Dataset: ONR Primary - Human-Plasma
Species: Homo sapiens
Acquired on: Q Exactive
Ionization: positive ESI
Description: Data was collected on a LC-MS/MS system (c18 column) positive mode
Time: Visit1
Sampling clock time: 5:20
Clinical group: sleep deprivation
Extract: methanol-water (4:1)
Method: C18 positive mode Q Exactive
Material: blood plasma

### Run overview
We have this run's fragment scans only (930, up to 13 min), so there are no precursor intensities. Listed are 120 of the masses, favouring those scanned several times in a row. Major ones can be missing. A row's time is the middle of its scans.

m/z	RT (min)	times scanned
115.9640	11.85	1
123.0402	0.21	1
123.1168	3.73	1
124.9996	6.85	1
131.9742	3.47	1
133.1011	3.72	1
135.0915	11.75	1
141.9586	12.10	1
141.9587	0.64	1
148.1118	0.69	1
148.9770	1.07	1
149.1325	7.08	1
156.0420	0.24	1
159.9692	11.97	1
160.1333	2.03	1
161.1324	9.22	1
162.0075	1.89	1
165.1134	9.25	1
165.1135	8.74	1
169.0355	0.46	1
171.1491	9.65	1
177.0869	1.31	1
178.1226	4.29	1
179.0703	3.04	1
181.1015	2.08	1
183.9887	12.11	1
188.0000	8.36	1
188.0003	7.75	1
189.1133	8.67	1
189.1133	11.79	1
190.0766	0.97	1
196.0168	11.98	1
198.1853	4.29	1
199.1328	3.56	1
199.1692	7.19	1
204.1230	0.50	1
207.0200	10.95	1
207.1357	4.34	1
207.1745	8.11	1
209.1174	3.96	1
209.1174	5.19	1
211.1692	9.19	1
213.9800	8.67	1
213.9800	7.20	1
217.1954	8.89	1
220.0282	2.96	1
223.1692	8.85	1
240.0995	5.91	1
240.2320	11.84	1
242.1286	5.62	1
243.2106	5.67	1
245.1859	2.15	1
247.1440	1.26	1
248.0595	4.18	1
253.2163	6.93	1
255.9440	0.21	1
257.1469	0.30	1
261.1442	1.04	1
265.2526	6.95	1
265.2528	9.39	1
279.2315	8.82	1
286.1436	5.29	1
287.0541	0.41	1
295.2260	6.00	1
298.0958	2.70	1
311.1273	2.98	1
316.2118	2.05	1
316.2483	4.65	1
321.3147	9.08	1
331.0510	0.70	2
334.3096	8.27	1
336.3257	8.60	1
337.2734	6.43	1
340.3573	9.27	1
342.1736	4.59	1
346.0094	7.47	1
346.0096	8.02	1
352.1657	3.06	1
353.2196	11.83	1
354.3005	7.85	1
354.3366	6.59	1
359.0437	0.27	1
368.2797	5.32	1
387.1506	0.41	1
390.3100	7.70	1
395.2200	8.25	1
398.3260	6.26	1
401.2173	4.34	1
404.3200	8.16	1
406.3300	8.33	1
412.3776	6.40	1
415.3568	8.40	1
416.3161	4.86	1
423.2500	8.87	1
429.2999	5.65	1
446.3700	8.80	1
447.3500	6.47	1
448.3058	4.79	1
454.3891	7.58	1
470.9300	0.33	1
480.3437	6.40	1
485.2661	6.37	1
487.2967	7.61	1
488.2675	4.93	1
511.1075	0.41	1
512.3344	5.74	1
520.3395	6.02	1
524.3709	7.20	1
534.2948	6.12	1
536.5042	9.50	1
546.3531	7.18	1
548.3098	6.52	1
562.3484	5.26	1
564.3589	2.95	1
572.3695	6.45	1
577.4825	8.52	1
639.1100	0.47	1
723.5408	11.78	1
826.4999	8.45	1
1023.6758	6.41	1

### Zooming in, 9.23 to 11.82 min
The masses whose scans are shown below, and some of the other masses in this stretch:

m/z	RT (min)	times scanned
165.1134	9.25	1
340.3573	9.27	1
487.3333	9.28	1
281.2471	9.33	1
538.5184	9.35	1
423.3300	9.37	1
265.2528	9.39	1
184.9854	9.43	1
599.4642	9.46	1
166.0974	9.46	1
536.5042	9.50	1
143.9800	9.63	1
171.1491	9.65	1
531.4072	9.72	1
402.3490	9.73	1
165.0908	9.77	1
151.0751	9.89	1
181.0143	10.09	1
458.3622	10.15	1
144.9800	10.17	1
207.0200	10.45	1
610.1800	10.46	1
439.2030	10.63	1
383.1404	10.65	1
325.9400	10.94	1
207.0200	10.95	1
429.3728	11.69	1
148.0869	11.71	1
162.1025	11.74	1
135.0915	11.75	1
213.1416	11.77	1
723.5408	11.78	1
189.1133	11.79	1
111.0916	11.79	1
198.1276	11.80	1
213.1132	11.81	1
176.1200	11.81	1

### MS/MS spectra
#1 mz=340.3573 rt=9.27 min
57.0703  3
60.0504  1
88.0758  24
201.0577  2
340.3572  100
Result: Ion formula C22H46NO+; adduct and structure open.
Chance of each structure for C22H45NO [M+H]+: 0.20 Docosanamide, CCCCCCCCCCCCCCCCCCCCCC(N)=O; 0.10 4-octadecylmorpholine, CCCCCCCCCCCCCCCCCCN1CCOCC1; 0.06 4-(16-methylheptadecyl)morpholine, CC(C)CCCCCCCCCCCCCCCN1CCOCC1; 0.64 none of these
Annotated peaks: 340.3572 = precursor; 88.0758 = C4H10NO+; 57.0703 = C4H9+

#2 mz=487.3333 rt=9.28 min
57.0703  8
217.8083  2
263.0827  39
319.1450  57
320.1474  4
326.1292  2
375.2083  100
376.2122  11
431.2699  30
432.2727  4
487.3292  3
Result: Ion C30H48O3P+, likely [M+H]+ of C30H47O3P; structure open. Class: Benzene and substituted derivatives.
Chance of each structure for C30H47O3P [M+H]+: 0.08 CCP(=O)(Oc1ccc(C(C)(C)C)cc1C(C)(C)C)Oc1ccc(C(C)(C)C)cc1C(C)(C)C (in silico); 0.06 bis(2,4-ditert-butyl-6-methylphenyl) hydrogen phosphite, Cc1cc(C(C)(C)C)cc(C(C)(C)C)c1OP(O)Oc1c(C)cc(C(C)(C)C)cc1C(C)(C)C; 0.04 bis(2,4-ditert-butylphenyl) ethyl phosphite, CCOP(Oc1ccc(C(C)(C)C)cc1C(C)(C)C)Oc1ccc(C(C)(C)C)cc1C(C)(C)C; 0.04 bis(2,6-ditert-butyl-4-methylphenyl) hydrogen phosphite, Cc1cc(C(C)(C)C)c(OP(O)Oc2c(C(C)(C)C)cc(C)cc2C(C)(C)C)c(C(C)(C)C)c1; 0.78 none of these
Annotated peaks: 487.3292 = precursor; 431.2699 = C26H40O3P+; 375.2083 = C22H32O3P+; 319.1450 = C18H24O3P+; 263.0827 = C14H16O3P+; 57.0703 = C4H9+

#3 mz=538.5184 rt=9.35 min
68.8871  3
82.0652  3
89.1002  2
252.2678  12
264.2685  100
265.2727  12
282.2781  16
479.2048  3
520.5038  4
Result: Cer 18:1;O2/16:0, C34H67NO3, [M+H]+; ceramide by its class-specific fragments. Double-bond positions are not determined.
Annotated peaks: 282.2781 = C18H36NO+; 264.2685 = C18H34N+; 252.2678 = C17H34N+

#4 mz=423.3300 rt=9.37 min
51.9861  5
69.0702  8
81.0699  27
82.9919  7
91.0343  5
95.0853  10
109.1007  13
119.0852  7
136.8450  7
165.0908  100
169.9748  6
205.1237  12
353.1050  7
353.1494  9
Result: Low-mass fragments fit 119.0852 C9H11+, 109.1007 C8H13+, 95.0853 C7H11+, 81.0699 C6H9+, 69.0702 C5H9+. Tentative formulas, best first: C22H47O7+ 0.22. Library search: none.

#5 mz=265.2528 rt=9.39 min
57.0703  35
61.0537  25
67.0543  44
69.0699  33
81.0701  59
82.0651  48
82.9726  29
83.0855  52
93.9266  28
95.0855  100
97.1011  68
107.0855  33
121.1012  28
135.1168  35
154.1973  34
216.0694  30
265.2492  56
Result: Ion formula C18H33O+; adduct and structure open.
Annotated peaks: 135.1168 = C10H15+; 121.1012 = C9H13+; 107.0855 = C8H11+; 97.1011 = C7H13+; 95.0855 = C7H11+; 83.0855 = C6H11+; 81.0701 = C6H9+; 69.0699 = C5H9+; 67.0543 = C5H7+; 57.0703 = C4H9+

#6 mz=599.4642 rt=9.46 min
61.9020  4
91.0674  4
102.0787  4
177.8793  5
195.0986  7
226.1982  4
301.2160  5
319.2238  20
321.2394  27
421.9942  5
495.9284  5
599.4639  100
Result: Ion C36H64NaO5+, likely [M+Na]+ of C36H64O5; structure open.
Annotated peaks: 599.4639 = precursor; 321.2394 = C18H34NaO3+; 319.2238 = C18H32NaO3+; 301.2160 = C20H29O2+; 195.0986 = C9H16NaO3+

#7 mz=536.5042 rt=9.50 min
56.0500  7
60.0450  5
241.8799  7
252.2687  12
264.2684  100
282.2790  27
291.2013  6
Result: [M+H]+ of Cer 18:1;O2/16:1, C34H65NO3 (rule-based lipid annotation).
Annotated peaks: 282.2790 = C18H36NO+; 264.2684 = C18H34N+; 252.2687 = C17H34N+; 60.0450 = C2H6NO+; 56.0500 = C3H6N+

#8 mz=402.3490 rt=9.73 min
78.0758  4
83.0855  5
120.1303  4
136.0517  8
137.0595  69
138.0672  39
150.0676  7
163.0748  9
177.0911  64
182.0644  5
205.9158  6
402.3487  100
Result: Low-mass fragments fit 83.0855 C6H11+. Tentative formulas, best first: C23H49NO2P+ 0.12. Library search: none.

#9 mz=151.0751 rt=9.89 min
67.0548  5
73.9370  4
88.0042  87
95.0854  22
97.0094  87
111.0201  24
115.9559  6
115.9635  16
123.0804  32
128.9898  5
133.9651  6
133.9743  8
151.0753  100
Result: Best ion formula, uncertain: C9H11O2+. This spectrum alone may not be enough to confirm it. Some main peaks are unassigned, so the spectrum may be mixed.

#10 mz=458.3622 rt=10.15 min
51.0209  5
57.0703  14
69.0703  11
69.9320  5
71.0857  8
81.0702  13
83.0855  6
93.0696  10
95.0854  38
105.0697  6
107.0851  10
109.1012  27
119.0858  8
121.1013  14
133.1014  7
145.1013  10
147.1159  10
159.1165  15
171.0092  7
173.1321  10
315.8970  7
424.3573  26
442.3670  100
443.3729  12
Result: Best ion formula, uncertain: C29H48NO3+.
Annotated peaks: 173.1321 = C13H17+; 159.1165 = C12H15+; 147.1159 = C11H15+; 145.1013 = C11H13+; 133.1014 = C10H13+; 121.1013 = C9H13+; 119.0858 = C9H11+; 109.1012 = C8H13+; 107.0851 = C8H11+; 105.0697 = C8H9+; 95.0854 = C7H11+; 93.0696 = C7H9+; 83.0855 = C6H11+; 81.0702 = C6H9+; 71.0857 = C5H11+; 69.0703 = C5H9+; 57.0703 = C4H9+

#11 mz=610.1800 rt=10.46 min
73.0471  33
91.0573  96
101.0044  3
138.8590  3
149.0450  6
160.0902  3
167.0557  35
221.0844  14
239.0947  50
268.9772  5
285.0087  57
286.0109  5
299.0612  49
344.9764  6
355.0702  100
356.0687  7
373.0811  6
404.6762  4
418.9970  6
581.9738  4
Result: Reads as siloxane background ion.

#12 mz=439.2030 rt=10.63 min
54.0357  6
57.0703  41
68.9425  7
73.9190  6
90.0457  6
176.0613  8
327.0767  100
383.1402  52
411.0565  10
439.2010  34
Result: Ion C26H32O4P+, likely [M+H]+ of C26H31O4P; structure open.

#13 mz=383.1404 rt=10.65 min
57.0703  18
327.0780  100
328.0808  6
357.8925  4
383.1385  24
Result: [M+H]+ of C22H23O4P; a weak lead is (2-tert-butylphenyl) diphenyl phosphate, CC(C)(C)c1ccccc1OP(=O)(Oc1ccccc1)Oc1ccccc1 or something close to it.
Chance of each structure for C22H23O4P [M+H]+: 0.31 (2-tert-butylphenyl) diphenyl phosphate, CC(C)(C)c1ccccc1OP(=O)(Oc1ccccc1)Oc1ccccc1; 0.22 (4-tert-butylphenyl) diphenyl phosphate, CC(C)(C)c1ccc(OP(=O)(Oc2ccccc2)Oc2ccccc2)cc1; 0.47 none of these
Annotated peaks: 383.1385 = precursor; 327.0780 = C18H16O4P+; 57.0703 = C4H9+

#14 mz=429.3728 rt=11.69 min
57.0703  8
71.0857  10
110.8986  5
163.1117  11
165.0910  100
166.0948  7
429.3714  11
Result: Best ion formula, uncertain: C29H49O2+.
Annotated peaks: 429.3714 = precursor; 165.0910 = C10H13O2+; 163.1117 = C11H15O+; 71.0857 = C5H11+; 57.0703 = C4H9+

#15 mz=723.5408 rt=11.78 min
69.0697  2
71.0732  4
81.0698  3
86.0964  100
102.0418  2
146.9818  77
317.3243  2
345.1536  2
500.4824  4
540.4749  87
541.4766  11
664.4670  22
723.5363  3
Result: Lipid SM 34:2;O2 (C39H77N2O6P, [M+Na]+); chains and positions are not fixed.
Annotated peaks: 723.5363 = precursor; 664.4670 = C36H68NNaO6P+; 540.4749 = C34H63NNaO2+; 500.4824 = C34H62NO+; 146.9818 = C2H5NaO4P+; 86.0964 = C5H12N+

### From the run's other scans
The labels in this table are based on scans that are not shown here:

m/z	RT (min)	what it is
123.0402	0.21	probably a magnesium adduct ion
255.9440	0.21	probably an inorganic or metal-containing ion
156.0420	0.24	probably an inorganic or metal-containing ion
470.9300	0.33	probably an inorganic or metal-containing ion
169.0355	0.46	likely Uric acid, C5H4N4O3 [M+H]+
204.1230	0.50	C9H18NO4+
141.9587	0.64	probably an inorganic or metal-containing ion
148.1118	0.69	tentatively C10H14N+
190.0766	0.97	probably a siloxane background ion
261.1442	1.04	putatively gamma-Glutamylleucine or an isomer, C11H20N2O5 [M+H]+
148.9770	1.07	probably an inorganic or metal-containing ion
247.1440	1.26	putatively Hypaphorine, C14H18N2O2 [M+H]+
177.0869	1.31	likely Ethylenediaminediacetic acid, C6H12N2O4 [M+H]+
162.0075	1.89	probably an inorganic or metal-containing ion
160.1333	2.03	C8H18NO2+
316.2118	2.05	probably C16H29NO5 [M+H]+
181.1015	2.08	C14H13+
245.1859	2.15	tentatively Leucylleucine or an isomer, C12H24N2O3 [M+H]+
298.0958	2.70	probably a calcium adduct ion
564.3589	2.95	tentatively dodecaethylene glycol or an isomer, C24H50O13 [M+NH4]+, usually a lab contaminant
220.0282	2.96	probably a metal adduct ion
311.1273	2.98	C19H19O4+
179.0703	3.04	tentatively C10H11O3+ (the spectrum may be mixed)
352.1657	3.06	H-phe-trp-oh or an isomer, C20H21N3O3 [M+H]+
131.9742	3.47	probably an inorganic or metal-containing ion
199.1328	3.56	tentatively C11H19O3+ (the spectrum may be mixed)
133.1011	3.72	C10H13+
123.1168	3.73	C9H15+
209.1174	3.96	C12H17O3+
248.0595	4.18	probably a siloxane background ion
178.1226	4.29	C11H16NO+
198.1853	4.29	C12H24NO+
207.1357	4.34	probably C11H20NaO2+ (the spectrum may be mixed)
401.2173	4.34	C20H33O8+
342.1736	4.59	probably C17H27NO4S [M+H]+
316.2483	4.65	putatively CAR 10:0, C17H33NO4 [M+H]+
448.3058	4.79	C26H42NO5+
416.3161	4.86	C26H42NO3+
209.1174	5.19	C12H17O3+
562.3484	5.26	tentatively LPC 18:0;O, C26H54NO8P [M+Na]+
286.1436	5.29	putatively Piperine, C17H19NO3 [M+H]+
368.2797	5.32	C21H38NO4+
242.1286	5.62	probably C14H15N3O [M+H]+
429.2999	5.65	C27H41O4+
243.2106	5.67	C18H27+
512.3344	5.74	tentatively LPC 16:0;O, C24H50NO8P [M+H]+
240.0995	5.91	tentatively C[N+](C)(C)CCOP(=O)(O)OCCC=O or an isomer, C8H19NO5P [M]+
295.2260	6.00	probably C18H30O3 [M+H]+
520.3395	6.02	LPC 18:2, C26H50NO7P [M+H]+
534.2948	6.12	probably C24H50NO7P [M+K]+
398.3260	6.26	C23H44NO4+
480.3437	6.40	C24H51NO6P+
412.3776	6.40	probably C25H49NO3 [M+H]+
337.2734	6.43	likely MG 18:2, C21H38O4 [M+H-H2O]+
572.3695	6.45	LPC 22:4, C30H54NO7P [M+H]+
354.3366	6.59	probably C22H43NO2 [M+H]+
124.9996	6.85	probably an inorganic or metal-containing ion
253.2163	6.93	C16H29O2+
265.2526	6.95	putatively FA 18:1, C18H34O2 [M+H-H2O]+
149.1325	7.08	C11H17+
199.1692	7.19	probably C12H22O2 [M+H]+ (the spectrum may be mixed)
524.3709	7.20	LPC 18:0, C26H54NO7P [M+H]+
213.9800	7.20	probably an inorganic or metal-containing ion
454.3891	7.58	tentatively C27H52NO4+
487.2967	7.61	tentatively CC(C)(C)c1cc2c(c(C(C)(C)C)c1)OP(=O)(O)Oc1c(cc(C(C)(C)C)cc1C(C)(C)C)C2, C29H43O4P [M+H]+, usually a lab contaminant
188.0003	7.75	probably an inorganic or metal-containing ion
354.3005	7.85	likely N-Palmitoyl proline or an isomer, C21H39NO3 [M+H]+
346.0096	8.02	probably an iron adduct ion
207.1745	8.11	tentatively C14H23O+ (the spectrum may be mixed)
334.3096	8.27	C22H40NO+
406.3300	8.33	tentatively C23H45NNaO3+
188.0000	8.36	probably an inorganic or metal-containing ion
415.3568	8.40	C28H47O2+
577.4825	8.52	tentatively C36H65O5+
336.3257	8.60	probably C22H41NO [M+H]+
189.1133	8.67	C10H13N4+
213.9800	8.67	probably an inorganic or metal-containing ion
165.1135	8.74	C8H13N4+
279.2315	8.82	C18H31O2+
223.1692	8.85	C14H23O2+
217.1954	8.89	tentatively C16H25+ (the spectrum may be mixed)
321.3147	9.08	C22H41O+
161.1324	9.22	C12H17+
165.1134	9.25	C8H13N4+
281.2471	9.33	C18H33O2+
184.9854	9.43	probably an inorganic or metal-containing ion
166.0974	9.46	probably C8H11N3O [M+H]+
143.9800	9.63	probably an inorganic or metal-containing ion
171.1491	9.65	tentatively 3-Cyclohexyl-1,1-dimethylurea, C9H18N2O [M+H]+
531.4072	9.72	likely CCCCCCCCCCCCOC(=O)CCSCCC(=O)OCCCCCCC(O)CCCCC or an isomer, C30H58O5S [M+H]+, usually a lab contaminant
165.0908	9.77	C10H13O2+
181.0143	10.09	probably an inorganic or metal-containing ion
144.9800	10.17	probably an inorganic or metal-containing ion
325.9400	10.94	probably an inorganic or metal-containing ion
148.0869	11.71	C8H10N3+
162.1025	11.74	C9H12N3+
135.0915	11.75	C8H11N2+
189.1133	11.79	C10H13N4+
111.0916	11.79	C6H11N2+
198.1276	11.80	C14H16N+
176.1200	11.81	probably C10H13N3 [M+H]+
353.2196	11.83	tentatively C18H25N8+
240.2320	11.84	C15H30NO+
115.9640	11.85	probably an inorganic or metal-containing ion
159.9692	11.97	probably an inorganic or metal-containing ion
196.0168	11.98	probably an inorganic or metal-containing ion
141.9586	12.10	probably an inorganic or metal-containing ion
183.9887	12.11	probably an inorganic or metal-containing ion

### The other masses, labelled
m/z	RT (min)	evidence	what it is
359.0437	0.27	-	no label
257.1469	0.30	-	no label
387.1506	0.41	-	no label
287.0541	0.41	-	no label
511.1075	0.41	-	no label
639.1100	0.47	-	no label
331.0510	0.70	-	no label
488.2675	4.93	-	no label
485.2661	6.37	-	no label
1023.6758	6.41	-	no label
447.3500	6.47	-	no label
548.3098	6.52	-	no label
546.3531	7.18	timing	probably [M+Na]+ of the molecule that gives 524.3709 (LPC 18:0)
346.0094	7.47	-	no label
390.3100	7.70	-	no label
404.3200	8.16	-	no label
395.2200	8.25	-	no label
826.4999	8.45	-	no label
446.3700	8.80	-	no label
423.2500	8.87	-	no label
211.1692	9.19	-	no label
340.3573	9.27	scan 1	C22H46NO+
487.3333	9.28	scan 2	probably C30H47O3P [M+H]+
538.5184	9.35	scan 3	Cer 18:1;O2/16:0, C34H67NO3 [M+H]+
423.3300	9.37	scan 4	no label
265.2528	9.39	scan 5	C18H33O+
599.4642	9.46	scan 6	probably C36H64O5 [M+Na]+
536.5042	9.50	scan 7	Cer 18:1;O2/16:1, C34H65NO3 [M+H]+
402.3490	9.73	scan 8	no label
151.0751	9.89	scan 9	tentatively C9H11O2+ (the spectrum may be mixed)
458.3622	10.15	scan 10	tentatively C29H48NO3+
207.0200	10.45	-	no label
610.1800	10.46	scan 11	probably a siloxane background ion
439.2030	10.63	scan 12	probably C26H31O4P [M+H]+
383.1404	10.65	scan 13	tentatively (2-tert-butylphenyl) diphenyl phosphate or an isomer, C22H23O4P [M+H]+, usually a lab contaminant
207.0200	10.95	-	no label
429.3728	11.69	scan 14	tentatively C29H49O2+
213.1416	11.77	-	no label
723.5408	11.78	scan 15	SM 34:2;O2, C39H77N2O6P [M+Na]+
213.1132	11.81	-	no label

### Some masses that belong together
- At 7.20 min, 2 masses probably come from one molecule, LPC 18:0 (C26H54NO7P): 524.3709 [M+H]+ and 546.3531 [M+Na]+.